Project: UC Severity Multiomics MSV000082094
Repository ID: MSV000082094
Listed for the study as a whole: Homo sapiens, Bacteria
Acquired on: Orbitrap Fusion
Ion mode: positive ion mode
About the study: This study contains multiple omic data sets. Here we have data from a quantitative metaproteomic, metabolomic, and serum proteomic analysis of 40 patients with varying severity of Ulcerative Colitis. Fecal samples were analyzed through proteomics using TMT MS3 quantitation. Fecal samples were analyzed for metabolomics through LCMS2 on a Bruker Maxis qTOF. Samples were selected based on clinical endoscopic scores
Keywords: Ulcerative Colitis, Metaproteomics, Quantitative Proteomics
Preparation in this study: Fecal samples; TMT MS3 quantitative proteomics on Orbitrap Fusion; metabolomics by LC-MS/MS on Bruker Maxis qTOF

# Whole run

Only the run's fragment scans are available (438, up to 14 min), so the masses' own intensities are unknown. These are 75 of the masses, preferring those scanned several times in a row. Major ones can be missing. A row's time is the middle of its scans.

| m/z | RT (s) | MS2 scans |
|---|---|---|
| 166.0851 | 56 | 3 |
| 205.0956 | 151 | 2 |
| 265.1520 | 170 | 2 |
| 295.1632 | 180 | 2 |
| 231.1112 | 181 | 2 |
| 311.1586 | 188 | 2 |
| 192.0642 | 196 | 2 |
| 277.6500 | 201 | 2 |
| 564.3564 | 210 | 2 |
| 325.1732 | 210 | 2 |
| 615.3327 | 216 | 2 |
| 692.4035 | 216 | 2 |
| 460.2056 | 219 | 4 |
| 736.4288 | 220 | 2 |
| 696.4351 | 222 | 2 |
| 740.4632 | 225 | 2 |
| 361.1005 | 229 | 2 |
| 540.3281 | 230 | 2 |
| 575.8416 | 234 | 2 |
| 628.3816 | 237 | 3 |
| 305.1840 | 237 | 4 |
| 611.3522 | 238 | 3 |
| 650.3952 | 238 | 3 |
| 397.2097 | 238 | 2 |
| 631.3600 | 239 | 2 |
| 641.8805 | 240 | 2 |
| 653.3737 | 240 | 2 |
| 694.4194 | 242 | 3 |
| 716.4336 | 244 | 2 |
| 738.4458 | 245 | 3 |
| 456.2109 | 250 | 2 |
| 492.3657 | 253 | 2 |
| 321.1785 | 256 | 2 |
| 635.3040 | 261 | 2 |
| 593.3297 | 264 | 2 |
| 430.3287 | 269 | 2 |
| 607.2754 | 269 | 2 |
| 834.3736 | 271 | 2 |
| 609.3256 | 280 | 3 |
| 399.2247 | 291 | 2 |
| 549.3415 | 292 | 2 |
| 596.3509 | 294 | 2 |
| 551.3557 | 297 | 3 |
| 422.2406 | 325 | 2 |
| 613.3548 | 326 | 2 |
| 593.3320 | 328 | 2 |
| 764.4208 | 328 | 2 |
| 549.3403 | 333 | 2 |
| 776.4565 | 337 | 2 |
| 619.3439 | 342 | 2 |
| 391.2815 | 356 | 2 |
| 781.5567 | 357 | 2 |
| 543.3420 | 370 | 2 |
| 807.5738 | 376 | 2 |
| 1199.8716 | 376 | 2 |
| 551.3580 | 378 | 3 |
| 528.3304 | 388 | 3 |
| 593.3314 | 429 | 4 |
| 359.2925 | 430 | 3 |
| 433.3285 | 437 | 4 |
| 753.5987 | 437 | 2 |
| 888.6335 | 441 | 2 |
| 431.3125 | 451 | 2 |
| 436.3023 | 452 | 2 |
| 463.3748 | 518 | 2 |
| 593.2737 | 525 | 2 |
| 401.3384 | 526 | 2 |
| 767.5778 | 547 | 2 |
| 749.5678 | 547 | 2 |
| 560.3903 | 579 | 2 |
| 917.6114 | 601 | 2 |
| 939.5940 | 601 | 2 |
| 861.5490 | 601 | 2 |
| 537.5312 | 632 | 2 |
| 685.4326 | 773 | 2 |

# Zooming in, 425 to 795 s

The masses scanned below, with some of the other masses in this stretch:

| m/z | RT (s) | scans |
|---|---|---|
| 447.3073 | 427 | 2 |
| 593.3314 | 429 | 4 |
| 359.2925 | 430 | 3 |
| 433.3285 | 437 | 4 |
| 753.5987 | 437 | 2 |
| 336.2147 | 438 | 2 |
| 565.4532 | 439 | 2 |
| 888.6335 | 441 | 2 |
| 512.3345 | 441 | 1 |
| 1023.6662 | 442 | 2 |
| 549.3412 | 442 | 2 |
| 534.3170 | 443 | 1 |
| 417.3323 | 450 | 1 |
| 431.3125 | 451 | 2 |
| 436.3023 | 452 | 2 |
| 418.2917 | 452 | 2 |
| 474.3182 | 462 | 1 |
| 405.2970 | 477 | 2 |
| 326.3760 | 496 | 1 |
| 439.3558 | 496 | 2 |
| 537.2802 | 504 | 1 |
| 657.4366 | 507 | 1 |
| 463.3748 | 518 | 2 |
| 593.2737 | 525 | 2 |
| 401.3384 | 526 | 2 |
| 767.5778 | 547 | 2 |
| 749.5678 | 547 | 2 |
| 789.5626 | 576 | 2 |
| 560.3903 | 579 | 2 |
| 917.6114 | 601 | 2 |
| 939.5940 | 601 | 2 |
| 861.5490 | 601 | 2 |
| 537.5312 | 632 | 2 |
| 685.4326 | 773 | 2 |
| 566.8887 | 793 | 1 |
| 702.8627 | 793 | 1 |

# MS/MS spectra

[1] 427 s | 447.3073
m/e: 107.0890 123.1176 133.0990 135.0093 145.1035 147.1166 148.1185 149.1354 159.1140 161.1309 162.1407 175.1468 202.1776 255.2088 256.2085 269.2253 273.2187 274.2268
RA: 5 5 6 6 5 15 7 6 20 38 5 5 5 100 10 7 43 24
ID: Ion C27H43O5+, likely [M+H]+ of C27H42O5; structure open.
Peak assignments: 273.2187 = C19H29O+; 269.2253 = C20H29+; 255.2088 = C19H27+; 175.1468 = C13H19+; 161.1309 = C12H17+; 147.1166 = C11H15+; 123.1176 = C9H15+

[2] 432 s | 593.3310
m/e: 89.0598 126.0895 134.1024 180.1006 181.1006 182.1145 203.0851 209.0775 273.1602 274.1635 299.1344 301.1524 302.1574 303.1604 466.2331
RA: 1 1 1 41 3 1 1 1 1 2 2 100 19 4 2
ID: Composition C33H45N4O6+; not identified further. Class: Tetrapyrroles and derivatives.
Peak assignments: 301.1524 = C17H21N2O3+

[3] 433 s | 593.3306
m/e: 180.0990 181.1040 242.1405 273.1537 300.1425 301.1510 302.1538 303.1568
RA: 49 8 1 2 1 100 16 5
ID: Composition C33H45N4O6+; not identified further. Class: Tetrapyrroles and derivatives.

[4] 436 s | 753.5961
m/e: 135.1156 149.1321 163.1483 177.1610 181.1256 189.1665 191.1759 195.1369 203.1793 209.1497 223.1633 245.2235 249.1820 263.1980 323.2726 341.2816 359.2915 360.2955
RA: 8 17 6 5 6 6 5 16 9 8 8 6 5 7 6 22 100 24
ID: Composition C48H81O6+; not identified further. Class: Steroids and steroid derivatives.
Peak assignments: 359.2915 = C24H39O2+; 341.2816 = C24H37O+; 323.2726 = C24H35+; 263.1980 = C17H27O2+; 249.1820 = C16H25O2+; 245.2235 = C18H29+; 203.1793 = C15H23+; 195.1369 = C12H19O2+; 163.1483 = C12H19+; 149.1321 = C11H17+; 135.1156 = C10H15+

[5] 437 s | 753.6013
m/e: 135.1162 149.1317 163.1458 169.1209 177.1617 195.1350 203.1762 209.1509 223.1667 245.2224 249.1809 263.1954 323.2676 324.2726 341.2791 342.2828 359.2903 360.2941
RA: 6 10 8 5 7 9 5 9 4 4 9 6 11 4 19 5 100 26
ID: [2M+H]+ of Lithocholic acid (C24H40O3); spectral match. CC(CCC(=O)O)C1CCC2C3CCC4CC(O)CCC4(C)C3CCC12C No standard was run, so an isomer is possible. Belongs to Lipids and lipid-like molecules > Steroids and steroid derivatives.
Peak assignments: 359.2903 = C24H39O2+; 223.1667 = C14H23O2+; 177.1617 = C13H21+; 169.1209 = C10H17O2+; 149.1317 = C11H17+; 135.1162 = C10H15+

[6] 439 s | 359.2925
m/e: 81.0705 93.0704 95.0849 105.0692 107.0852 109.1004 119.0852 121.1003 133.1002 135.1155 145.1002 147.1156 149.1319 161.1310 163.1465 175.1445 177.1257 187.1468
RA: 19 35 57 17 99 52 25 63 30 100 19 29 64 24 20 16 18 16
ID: Composition C24H39O2+; not identified further.
Peak assignments: 187.1468 = C14H19+; 177.1257 = C12H17O+; 163.1465 = C12H19+; 161.1310 = C12H17+; 149.1319 = C11H17+; 147.1156 = C11H15+; 145.1002 = C11H13+; 135.1155 = C10H15+; 133.1002 = C10H13+; 121.1003 = C9H13+; 119.0852 = C9H11+; 109.1004 = C8H13+; 107.0852 = C8H11+; 105.0692 = C8H9+; 95.0849 = C7H11+; 93.0704 = C7H9+; 81.0705 = C6H9+

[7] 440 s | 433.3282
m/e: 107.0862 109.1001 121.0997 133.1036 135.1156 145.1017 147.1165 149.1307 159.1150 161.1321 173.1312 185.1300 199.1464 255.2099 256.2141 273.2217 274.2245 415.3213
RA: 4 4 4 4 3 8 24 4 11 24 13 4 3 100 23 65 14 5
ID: Composition C27H45O4+; not identified further.
Peak assignments: 415.3213 = C27H43O3+; 273.2217 = C19H29O+; 255.2099 = C19H27+; 173.1312 = C13H17+; 161.1321 = C12H17+; 159.1150 = C12H15+; 149.1307 = C11H17+; 147.1165 = C11H15+; 145.1017 = C11H13+; 121.0997 = C9H13+

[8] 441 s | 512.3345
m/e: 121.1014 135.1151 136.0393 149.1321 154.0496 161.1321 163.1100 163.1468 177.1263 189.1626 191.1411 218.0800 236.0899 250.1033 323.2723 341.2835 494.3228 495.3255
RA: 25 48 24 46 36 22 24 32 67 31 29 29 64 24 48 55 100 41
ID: Ion C31H46NO5+, likely [M+H]+ of C31H45NO5; structure open.
Structure candidates for C31H45NO5 [M+H]+, most likely first: CC(CCC(=O)Nc1ccc(O)c(C(=O)O)c1)C1CCC2C3CCC4CC(O)CCC4(C)C3CCC12C (in silico) (0.20); CC(CCC(=O)Nc1ccc(O)c(C(=O)O)c1)C1CCC2C3C(O)CC4CCCCC4(C)C3CCC12C (0.05); not listed (0.75)
Peak assignments: 494.3228 = C31H44NO4+; 341.2835 = C24H37O+; 323.2723 = C24H35+; 236.0899 = C12H14NO4+; 218.0800 = C12H12NO3+; 191.1411 = C13H19O+; 189.1626 = C14H21+; 177.1263 = C12H17O+; 163.1468 = C12H19+; 163.1100 = C11H15O+; 161.1321 = C12H17+; 154.0496 = C7H8NO3+; 149.1321 = C11H17+; 136.0393 = C7H6NO2+; 135.1151 = C10H15+; 121.1014 = C9H13+

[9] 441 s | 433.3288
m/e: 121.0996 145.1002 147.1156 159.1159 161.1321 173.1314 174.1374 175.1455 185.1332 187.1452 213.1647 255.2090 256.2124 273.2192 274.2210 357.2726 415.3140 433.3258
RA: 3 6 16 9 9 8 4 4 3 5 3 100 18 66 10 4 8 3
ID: Composition C27H45O4+; not identified further.
Peak assignments: 433.3258 = C27H45O4+ (precursor); 273.2192 = C19H29O+; 255.2090 = C19H27+; 173.1314 = C13H17+; 161.1321 = C12H17+; 159.1159 = C12H15+; 147.1156 = C11H15+; 145.1002 = C11H13+

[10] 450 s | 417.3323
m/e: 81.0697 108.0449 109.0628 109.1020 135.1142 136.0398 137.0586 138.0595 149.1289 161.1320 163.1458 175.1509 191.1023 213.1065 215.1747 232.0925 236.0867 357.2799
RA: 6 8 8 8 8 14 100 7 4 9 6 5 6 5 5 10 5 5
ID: Tentative composition C27H45O3+.
Peak assignments: 357.2799 = C24H37O2+; 161.1320 = C12H17+; 137.0586 = C8H9O2+; 109.1020 = C8H13+; 81.0697 = C6H9+

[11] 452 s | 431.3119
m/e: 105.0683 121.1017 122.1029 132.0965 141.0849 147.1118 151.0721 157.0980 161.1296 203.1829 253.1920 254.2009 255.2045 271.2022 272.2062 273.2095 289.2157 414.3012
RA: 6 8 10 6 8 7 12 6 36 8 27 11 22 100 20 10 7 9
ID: Tentative composition C27H43O4+. Some main peaks are unassigned, so the spectrum may be mixed.

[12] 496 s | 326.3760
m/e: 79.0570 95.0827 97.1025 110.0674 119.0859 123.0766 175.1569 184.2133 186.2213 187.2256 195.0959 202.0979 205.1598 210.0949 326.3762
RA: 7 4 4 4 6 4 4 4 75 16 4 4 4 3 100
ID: Likely Didecyl-dimethylammonium, CCCCCCCCCC[N+](C)(C)CCCCCCCCCC or a close isomer (C22H48N, [M]+). Class: Organonitrogen compounds.
Peak assignments: 326.3762 = C22H48N+ (precursor); 186.2213 = C12H28N+

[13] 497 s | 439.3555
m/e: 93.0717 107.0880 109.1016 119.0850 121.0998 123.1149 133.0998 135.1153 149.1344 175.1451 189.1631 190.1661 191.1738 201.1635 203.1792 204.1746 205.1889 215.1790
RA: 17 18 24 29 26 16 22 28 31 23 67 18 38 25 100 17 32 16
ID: Composition C30H47O2+; not identified further. Class: Prenol lipids.
Peak assignments: 215.1790 = C16H23+; 203.1792 = C15H23+; 201.1635 = C15H21+; 189.1631 = C14H21+; 135.1153 = C10H15+; 133.0998 = C10H13+; 121.0998 = C9H13+; 119.0850 = C9H11+; 109.1016 = C8H13+

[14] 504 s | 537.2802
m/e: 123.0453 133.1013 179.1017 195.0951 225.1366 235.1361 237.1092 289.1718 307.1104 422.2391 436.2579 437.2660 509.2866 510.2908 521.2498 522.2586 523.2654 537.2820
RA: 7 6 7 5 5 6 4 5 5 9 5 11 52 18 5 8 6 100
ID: Neutral losses: CO to 509.2866. Low-mass fragments fit 133.1013 C10H13+. No formula scored well. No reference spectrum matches.

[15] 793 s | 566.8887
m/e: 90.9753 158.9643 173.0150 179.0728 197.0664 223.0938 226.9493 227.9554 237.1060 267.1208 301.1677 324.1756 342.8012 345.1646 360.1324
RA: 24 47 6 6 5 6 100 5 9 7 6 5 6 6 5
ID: Likely salt cluster ion.

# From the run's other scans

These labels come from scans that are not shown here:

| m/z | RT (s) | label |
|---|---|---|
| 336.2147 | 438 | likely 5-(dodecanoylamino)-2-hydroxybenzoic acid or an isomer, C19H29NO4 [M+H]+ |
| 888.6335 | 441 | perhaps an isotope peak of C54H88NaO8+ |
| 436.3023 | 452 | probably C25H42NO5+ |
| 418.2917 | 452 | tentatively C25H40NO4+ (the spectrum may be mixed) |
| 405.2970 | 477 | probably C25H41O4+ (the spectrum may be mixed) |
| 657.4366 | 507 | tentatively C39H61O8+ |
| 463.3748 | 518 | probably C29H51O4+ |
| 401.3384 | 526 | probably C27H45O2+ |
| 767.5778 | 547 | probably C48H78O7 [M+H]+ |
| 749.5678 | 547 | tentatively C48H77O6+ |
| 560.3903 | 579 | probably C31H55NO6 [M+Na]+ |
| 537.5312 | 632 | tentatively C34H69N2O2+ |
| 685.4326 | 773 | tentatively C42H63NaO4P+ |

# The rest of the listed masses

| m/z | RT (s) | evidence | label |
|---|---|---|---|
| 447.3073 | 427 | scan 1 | probably C27H42O5 [M+H]+ |
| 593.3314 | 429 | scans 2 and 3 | C33H45N4O6+ |
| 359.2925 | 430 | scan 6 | C24H39O2+ |
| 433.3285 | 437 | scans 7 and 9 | C27H45O4+ |
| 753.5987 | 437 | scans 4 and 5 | putatively Lithocholic acid, C24H40O3 [2M+H]+ |
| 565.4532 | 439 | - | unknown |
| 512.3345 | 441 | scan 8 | probably C31H45NO5 [M+H]+ |
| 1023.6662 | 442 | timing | probably [2M+H]+ of the molecule that gives 512.3345 (C31H45NO5) |
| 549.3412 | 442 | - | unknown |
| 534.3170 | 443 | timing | probably [M+Na]+ of the molecule that gives 512.3345 (C31H45NO5) |
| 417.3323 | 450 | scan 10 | tentatively C27H45O3+ |
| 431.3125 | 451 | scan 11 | tentatively C27H43O4+ (the spectrum may be mixed) |
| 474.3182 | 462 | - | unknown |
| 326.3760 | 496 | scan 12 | likely Didecyl-dimethylammonium or an isomer, C22H48N [M]+, usually a lab contaminant |
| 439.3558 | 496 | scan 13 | C30H47O2+ |
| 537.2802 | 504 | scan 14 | unknown |
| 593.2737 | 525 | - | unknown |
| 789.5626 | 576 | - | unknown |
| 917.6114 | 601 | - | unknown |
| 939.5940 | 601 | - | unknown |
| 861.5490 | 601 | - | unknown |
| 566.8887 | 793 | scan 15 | probably a salt cluster ion |
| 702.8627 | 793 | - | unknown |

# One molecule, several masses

- At 441 s, 3 masses probably come from one molecule, C31H45NO5: 512.3345 [M+H]+, 534.3170 [M+Na]+ and 1023.6662 [2M+H]+.